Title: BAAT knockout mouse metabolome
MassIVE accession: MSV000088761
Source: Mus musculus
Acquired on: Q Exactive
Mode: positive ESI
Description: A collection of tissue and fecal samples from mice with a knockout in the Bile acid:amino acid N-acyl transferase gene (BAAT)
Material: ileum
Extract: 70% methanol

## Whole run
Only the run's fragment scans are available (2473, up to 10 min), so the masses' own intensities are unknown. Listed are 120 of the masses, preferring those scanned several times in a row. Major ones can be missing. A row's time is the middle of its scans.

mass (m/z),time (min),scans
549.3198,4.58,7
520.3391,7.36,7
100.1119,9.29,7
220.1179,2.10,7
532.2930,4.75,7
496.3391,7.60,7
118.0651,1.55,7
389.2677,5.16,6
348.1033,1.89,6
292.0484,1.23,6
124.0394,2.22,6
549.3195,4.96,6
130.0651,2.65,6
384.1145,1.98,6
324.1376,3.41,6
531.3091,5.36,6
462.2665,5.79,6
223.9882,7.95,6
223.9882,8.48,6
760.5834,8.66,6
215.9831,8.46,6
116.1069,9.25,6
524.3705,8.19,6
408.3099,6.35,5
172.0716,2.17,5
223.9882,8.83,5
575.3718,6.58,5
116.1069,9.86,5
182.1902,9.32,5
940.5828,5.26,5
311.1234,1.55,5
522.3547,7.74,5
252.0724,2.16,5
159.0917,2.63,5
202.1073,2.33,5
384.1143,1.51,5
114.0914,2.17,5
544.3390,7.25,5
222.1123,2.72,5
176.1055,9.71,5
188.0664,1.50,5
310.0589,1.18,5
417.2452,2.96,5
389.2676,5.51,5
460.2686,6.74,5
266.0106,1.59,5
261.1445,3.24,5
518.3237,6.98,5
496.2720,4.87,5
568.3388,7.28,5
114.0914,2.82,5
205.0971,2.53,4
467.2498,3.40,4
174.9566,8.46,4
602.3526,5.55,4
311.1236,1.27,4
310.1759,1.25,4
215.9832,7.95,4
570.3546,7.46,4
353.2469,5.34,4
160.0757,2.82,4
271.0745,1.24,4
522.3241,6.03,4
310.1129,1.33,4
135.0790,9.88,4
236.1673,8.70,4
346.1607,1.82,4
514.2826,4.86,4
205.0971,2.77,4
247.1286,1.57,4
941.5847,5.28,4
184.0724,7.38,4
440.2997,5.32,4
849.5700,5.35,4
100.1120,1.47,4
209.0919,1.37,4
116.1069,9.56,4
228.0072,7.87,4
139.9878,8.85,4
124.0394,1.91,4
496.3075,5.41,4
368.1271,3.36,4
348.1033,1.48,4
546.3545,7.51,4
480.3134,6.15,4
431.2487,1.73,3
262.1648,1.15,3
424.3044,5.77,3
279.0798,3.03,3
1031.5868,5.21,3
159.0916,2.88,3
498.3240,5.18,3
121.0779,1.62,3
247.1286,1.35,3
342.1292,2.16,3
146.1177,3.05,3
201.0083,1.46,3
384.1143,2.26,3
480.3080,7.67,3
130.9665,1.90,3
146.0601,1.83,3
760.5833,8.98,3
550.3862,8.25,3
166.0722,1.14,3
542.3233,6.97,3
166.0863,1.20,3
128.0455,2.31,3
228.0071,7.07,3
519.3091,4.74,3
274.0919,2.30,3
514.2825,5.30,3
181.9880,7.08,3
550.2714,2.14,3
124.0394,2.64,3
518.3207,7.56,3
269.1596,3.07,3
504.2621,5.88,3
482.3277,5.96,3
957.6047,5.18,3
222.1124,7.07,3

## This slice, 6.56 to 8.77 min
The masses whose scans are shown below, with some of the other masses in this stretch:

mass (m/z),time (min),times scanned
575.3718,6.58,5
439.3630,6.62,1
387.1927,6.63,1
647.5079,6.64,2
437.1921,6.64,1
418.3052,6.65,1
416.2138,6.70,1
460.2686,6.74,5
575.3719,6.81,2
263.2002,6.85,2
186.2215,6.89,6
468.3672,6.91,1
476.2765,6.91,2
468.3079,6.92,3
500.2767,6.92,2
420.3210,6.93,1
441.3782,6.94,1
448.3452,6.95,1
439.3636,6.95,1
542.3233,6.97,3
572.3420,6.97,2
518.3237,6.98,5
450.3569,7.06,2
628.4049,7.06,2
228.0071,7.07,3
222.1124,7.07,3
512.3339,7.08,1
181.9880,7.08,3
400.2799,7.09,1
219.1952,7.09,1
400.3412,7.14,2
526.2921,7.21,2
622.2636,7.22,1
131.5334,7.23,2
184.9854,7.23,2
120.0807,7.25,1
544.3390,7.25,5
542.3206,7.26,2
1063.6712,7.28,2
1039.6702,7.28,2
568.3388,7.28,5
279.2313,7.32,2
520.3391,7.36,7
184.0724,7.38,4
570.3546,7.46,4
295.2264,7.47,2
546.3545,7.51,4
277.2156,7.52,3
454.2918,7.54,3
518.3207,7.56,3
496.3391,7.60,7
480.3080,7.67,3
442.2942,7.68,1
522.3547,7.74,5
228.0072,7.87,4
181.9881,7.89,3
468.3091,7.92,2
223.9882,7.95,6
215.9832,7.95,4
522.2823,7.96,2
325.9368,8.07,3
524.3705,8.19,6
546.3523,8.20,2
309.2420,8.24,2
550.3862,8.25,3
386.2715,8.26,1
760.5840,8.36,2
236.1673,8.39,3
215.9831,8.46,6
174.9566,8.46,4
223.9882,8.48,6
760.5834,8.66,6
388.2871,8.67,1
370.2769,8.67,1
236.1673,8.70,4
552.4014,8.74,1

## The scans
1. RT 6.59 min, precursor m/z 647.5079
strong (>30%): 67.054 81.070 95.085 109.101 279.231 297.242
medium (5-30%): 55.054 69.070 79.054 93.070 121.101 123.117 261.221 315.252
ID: Ion formula probably C36H71O9+. This ion alone may not settle the call.

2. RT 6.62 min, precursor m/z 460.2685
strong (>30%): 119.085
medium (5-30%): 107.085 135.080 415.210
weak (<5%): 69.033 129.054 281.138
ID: Ion formula probably C26H38NO6+. This scan alone may not settle the call.

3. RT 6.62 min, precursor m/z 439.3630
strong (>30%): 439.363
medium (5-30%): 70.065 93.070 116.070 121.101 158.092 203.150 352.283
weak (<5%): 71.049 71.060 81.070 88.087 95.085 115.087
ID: Probably FA 18:1 amide of arginine, C24H46N4O3, as [M+H]+.

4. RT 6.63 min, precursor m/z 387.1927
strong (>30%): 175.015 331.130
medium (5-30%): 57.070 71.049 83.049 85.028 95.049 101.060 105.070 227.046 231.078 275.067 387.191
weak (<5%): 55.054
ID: Mass differences fit C4H8 to 331.130. Fragment formulas: 331.130 C17H19N2O5+, 105.070 C8H9+, 85.028 C4H5O2+, 83.049 C5H7O+, 71.049 C4H7O+, 57.070 C4H9+. Ion formula probably C21H27N2O5+.

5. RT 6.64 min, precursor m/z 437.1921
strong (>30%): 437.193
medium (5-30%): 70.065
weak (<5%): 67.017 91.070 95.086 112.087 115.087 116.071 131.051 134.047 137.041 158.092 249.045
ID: Low-mass fragments fit 158.092 C6H12N3O2+, 116.071 C5H10NO2+, 115.087 C5H11N2O+, 112.087 C5H10N3+, 70.065 C4H8N+. Ranked ion formulas (unconfirmed): C22H25N6O4+, score 0.08. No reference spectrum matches.

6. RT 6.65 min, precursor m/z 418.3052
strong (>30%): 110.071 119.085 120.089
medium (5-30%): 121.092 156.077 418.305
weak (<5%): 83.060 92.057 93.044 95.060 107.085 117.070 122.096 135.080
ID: Tentatively the lipid FA 18:2 amide of histidine (C24H39N3O3, [M+H]+).

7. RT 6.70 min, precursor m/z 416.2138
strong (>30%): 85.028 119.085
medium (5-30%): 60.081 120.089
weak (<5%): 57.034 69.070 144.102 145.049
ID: Ion formula probably C24H31O6+. The selected precursor is its M+1 isotope peak.

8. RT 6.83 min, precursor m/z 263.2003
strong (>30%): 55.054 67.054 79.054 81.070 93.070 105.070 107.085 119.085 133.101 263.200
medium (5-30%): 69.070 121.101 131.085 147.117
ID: Assigned product ions: 133.101 C10H13+, 119.085 C9H11+, 105.070 C8H9+, 93.070 C7H9+, 81.070 C6H9+, 79.054 C6H7+. Tentatively the lipid FA 17:3;O (C17H28O3, [M+H-H2O]+).

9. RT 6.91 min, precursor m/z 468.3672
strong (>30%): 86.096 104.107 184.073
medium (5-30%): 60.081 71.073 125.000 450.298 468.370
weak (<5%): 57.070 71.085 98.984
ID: Low-mass fragments fit 104.107 C5H14NO+, 86.096 C5H12N+, 60.081 C3H10N+. No formula scored well. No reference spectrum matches.

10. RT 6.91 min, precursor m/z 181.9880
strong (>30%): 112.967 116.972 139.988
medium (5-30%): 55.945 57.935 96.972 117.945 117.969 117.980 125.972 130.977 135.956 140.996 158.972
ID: Reads as inorganic or metal-containing ion.

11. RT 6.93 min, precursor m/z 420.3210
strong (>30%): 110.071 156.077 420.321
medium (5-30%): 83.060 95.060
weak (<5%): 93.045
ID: Fragment formulas: 156.077 C6H10N3O2+, 110.071 C5H8N3+, 83.060 C4H7N2+. Tentatively the lipid FA 18:1 amide of histidine (C24H41N3O3, [M+H]+).

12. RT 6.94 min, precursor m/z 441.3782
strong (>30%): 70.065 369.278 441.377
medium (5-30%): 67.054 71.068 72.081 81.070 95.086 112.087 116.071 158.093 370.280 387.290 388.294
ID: Ion C24H49N4O3+, likely [M+H]+ of C24H48N4O3; structure open. Likely class: Carboxylic acids and derivatives. This scan alone may not settle the call.
Ranked candidates for C24H48N4O3 [M+H]+:
  CCCCCCCCCCCCCCCC(=O)NC(CCCN=C(N)N(C)C)C(=O)O (in silico), p=14%
  other, p=86%

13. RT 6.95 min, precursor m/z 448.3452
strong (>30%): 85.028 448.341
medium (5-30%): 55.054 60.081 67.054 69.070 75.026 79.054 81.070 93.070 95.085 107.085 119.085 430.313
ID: Low-mass fragments fit 93.070 C7H9+, 85.028 C4H5O2+, 81.070 C6H9+, 67.054 C5H7+, 60.081 C3H10N+. Ranked ion formulas (unconfirmed): C24H50NO4S+, score 0.52. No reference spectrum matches.

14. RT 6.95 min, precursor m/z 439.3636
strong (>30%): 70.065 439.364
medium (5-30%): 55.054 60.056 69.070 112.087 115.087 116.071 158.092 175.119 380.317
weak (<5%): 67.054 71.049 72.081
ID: Peaks explained: 158.092 C6H12N3O2+, 70.065 C4H8N+. Tentatively the lipid FA 18:1 amide of arginine (C24H46N4O3, [M+H]+).

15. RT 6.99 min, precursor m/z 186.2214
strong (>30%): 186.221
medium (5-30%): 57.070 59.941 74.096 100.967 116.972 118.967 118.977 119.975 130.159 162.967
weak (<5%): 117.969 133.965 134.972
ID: Mass differences fit C4H8 to 130.159. Assigned ions: 130.159 C8H20N+, 74.096 C4H12N+, 57.070 C4H9+. Ion formula C12H28N+; adduct and structure open.

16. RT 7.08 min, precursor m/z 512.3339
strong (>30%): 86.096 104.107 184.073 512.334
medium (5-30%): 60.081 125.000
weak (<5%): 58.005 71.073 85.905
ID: Fragment formulas: 184.073 C5H15NO4P+, 125.000 C2H6O4P+, 104.107 C5H14NO+, 86.096 C5H12N+, 60.081 C3H10N+. Tentatively the lipid LPC 16:0;O (C24H50NO8P, [M+H]+).

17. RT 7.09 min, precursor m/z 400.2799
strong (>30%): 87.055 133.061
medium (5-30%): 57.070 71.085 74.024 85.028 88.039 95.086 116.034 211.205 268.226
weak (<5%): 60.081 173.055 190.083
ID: Fragments: 268.226 C16H30NO2+, 133.061 C4H9N2O3+, 87.055 C3H7N2O+, 85.028 C4H5O2+, 74.024 C2H4NO2+, 57.070 C4H9+. Tentatively CCCCCCCCCCCCCC(=O)NCC(=O)NC(CC(N)=O)C(=O)O or a related isomer (C20H37N3O5, [M+H]+).

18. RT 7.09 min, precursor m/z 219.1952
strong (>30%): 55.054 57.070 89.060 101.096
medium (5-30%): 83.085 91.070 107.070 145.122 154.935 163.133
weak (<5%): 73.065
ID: Fragments: 101.096 C6H13O+, 57.070 C4H9+, 55.054 C4H7+. [M+H]+ of C12H26O3, probably 1-[2-(2-butoxyethoxy)ethoxy]butane, CCCCOCCOCCOCCCC. Likely class: Organooxygen compounds.
Ranked candidates for C12H26O3 [M+H]+:
  1-[2-(2-butoxyethoxy)ethoxy]butane, CCCCOCCOCCOCCCC, p=72%
  other, p=28%

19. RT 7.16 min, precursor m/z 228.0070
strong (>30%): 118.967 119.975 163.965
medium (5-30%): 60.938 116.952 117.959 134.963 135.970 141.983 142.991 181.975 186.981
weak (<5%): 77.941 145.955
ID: Reads as inorganic or metal-containing ion.

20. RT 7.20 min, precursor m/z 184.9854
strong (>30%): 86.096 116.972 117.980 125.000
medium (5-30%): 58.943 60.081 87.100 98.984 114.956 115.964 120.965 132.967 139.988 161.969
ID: Reads as inorganic or metal-containing ion.

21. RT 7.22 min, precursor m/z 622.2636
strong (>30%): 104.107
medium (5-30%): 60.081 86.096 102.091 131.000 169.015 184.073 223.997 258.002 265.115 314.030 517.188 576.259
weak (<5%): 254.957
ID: Mass differences fit CH2O2 to 576.259. Low-mass fragments fit 104.107 C5H14NO+, 102.091 C5H12NO+, 86.096 C5H12N+, 60.081 C3H10N+. No formula scored well. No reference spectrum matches.

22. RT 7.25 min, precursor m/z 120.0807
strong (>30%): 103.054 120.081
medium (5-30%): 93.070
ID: Mass differences fit NH3 to 103.054, HCN to 93.070. Ion formula C8H10N+; adduct and structure open. This scan alone may not settle the call.

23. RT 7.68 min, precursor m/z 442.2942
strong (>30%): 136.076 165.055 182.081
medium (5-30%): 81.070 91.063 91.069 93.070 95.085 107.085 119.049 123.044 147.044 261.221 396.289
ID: Assigned ions: 182.081 C9H12NO3+, 165.055 C9H9O3+, 147.044 C9H7O2+, 136.076 C8H10NO+, 123.044 C7H7O2+, 119.049 C8H7O+. C27H39NO4, [M+H]+: FA 18:3 amide of tyrosine or an isomer (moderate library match).

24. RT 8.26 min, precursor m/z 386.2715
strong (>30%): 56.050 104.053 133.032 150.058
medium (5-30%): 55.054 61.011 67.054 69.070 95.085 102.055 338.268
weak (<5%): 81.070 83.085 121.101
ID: Lipid FA 16:1 amide of methionine (C21H39NO3S, [M+H]+), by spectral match.

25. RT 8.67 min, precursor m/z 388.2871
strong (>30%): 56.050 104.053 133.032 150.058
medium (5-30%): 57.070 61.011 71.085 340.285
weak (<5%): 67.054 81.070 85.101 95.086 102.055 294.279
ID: Neutral losses: CH4S (methanethiol) to 340.285. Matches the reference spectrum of Met-C16:0. Formula C21H41NO3S, ion [M+H]+, structure CCCCCCCCCCCCCCCC(=O)NC(CCSC)C(=O)O. The spectrum does not place double bonds or branches.

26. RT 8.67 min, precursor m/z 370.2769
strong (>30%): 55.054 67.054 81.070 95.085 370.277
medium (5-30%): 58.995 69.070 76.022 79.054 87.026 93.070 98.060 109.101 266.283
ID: Ion formula probably C21H40NO2S+.
Ranked candidates for C21H39NO2S [M+H]+:
  CCCCCCCCC=CCCCCCCCC1NC(C(=O)O)CS1 (in silico), p=17%
  other, p=83%

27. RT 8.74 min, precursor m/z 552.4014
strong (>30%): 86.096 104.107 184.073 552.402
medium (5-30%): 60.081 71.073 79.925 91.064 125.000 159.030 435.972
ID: Lipid: LPC 20:0 (C28H58NO7P, [M+H]+). The spectrum gives chain length, not branching or attachment site.

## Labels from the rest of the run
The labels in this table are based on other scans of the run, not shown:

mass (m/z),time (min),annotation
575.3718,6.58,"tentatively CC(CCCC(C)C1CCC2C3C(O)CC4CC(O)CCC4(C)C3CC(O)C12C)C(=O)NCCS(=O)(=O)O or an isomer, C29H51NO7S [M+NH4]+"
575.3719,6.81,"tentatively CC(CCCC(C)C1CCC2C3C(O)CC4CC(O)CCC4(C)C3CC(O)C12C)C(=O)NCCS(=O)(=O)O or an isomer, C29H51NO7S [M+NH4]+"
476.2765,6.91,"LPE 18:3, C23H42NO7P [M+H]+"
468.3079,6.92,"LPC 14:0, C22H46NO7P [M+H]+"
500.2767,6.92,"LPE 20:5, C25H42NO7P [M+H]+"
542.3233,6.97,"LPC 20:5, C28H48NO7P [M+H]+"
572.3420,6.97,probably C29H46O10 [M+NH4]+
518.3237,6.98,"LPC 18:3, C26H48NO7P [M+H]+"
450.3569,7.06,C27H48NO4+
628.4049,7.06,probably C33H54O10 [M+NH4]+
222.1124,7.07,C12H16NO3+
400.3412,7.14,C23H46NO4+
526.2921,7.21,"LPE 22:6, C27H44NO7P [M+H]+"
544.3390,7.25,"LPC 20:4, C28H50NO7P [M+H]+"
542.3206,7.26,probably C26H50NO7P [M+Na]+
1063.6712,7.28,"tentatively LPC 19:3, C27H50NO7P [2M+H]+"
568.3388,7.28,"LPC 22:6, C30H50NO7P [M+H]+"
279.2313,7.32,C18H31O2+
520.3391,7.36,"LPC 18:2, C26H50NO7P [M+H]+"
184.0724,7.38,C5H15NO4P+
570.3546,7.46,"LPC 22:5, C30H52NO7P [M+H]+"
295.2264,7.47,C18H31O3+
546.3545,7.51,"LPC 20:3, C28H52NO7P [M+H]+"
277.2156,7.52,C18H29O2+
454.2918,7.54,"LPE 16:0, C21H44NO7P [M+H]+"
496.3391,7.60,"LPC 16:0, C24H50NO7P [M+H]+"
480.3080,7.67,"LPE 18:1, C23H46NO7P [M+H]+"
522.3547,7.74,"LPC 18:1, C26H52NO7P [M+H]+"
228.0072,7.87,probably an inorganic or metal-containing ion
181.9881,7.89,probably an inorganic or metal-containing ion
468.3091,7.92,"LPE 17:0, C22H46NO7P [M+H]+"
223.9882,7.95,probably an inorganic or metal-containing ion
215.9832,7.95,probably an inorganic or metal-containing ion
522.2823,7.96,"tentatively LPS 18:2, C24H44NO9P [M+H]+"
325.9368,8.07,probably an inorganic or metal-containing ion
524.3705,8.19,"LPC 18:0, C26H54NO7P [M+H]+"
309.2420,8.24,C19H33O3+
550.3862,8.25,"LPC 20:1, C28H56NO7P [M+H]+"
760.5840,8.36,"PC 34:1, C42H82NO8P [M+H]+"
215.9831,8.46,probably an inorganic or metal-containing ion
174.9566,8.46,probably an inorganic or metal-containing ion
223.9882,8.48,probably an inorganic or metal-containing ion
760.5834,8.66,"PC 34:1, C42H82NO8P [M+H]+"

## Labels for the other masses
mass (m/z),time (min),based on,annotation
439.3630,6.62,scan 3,"likely FA 18:1 amide of arginine, C24H46N4O3 [M+H]+"
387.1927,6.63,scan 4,tentatively C21H27N2O5+
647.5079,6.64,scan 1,tentatively C36H71O9+
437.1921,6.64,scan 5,no label
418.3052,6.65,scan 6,"tentatively FA 18:2 amide of histidine, C24H39N3O3 [M+H]+"
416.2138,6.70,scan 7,perhaps an isotope peak of C24H31O6+
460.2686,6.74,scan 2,tentatively C26H38NO6+
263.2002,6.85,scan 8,"tentatively FA 17:3;O, C17H28O3 [M+H-H2O]+"
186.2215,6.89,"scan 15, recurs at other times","probably C12H28N+ (perhaps background, or a peak's tail)"
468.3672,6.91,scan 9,no label
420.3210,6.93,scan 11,"tentatively FA 18:1 amide of histidine, C24H41N3O3 [M+H]+"
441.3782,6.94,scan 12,probably C24H48N4O3 [M+H]+
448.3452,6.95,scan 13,no label
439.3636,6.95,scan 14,"tentatively FA 18:1 amide of arginine, C24H46N4O3 [M+H]+"
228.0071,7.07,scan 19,probably an inorganic or metal-containing ion
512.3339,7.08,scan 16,"tentatively LPC 16:0;O, C24H50NO8P [M+H]+"
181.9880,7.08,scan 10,probably an inorganic or metal-containing ion
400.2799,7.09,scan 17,"tentatively CCCCCCCCCCCCCC(=O)NCC(=O)NC(CC(N)=O)C(=O)O or an isomer, C20H37N3O5 [M+H]+"
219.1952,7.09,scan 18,"likely 1-[2-(2-butoxyethoxy)ethoxy]butane, C12H26O3 [M+H]+, usually a lab contaminant"
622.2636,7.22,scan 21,no label
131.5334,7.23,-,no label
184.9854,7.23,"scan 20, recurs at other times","probably an inorganic or metal-containing ion (perhaps background, or a peak's tail)"
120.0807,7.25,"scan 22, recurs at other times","probably C8H10N+ (perhaps background, or a peak's tail)"
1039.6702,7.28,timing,probably [2M+H]+ of the molecule that gives 520.3391 (LPC 18:2)
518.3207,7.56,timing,probably [M+Na]+ of the molecule that gives 496.3391 (LPC 16:0)
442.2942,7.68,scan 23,"tentatively FA 18:3 amide of tyrosine or an isomer, C27H39NO4 [M+H]+"
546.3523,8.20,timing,probably [M+Na]+ of the molecule that gives 524.3705 (LPC 18:0)
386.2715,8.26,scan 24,"putatively FA 16:1 amide of methionine, C21H39NO3S [M+H]+"
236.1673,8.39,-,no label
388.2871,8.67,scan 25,"putatively Met-C16:0 or an isomer, C21H41NO3S [M+H]+"
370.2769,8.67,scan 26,tentatively C21H40NO2S+
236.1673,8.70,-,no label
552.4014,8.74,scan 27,"LPC 20:0, C28H58NO7P [M+H]+"

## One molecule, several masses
- At 7.36 min, 2 masses probably come from one molecule, LPC 18:2 (C26H50NO7P): 520.3391 [M+H]+ and 1039.6702 [2M+H]+.
- At 7.60 min, 2 masses probably come from one molecule, LPC 16:0 (C24H50NO7P): 496.3391 [M+H]+ and 518.3207 [M+Na]+.
- At 8.19 min, 2 masses probably come from one molecule, LPC 18:0 (C26H54NO7P): 524.3705 [M+H]+ and 546.3523 [M+Na]+.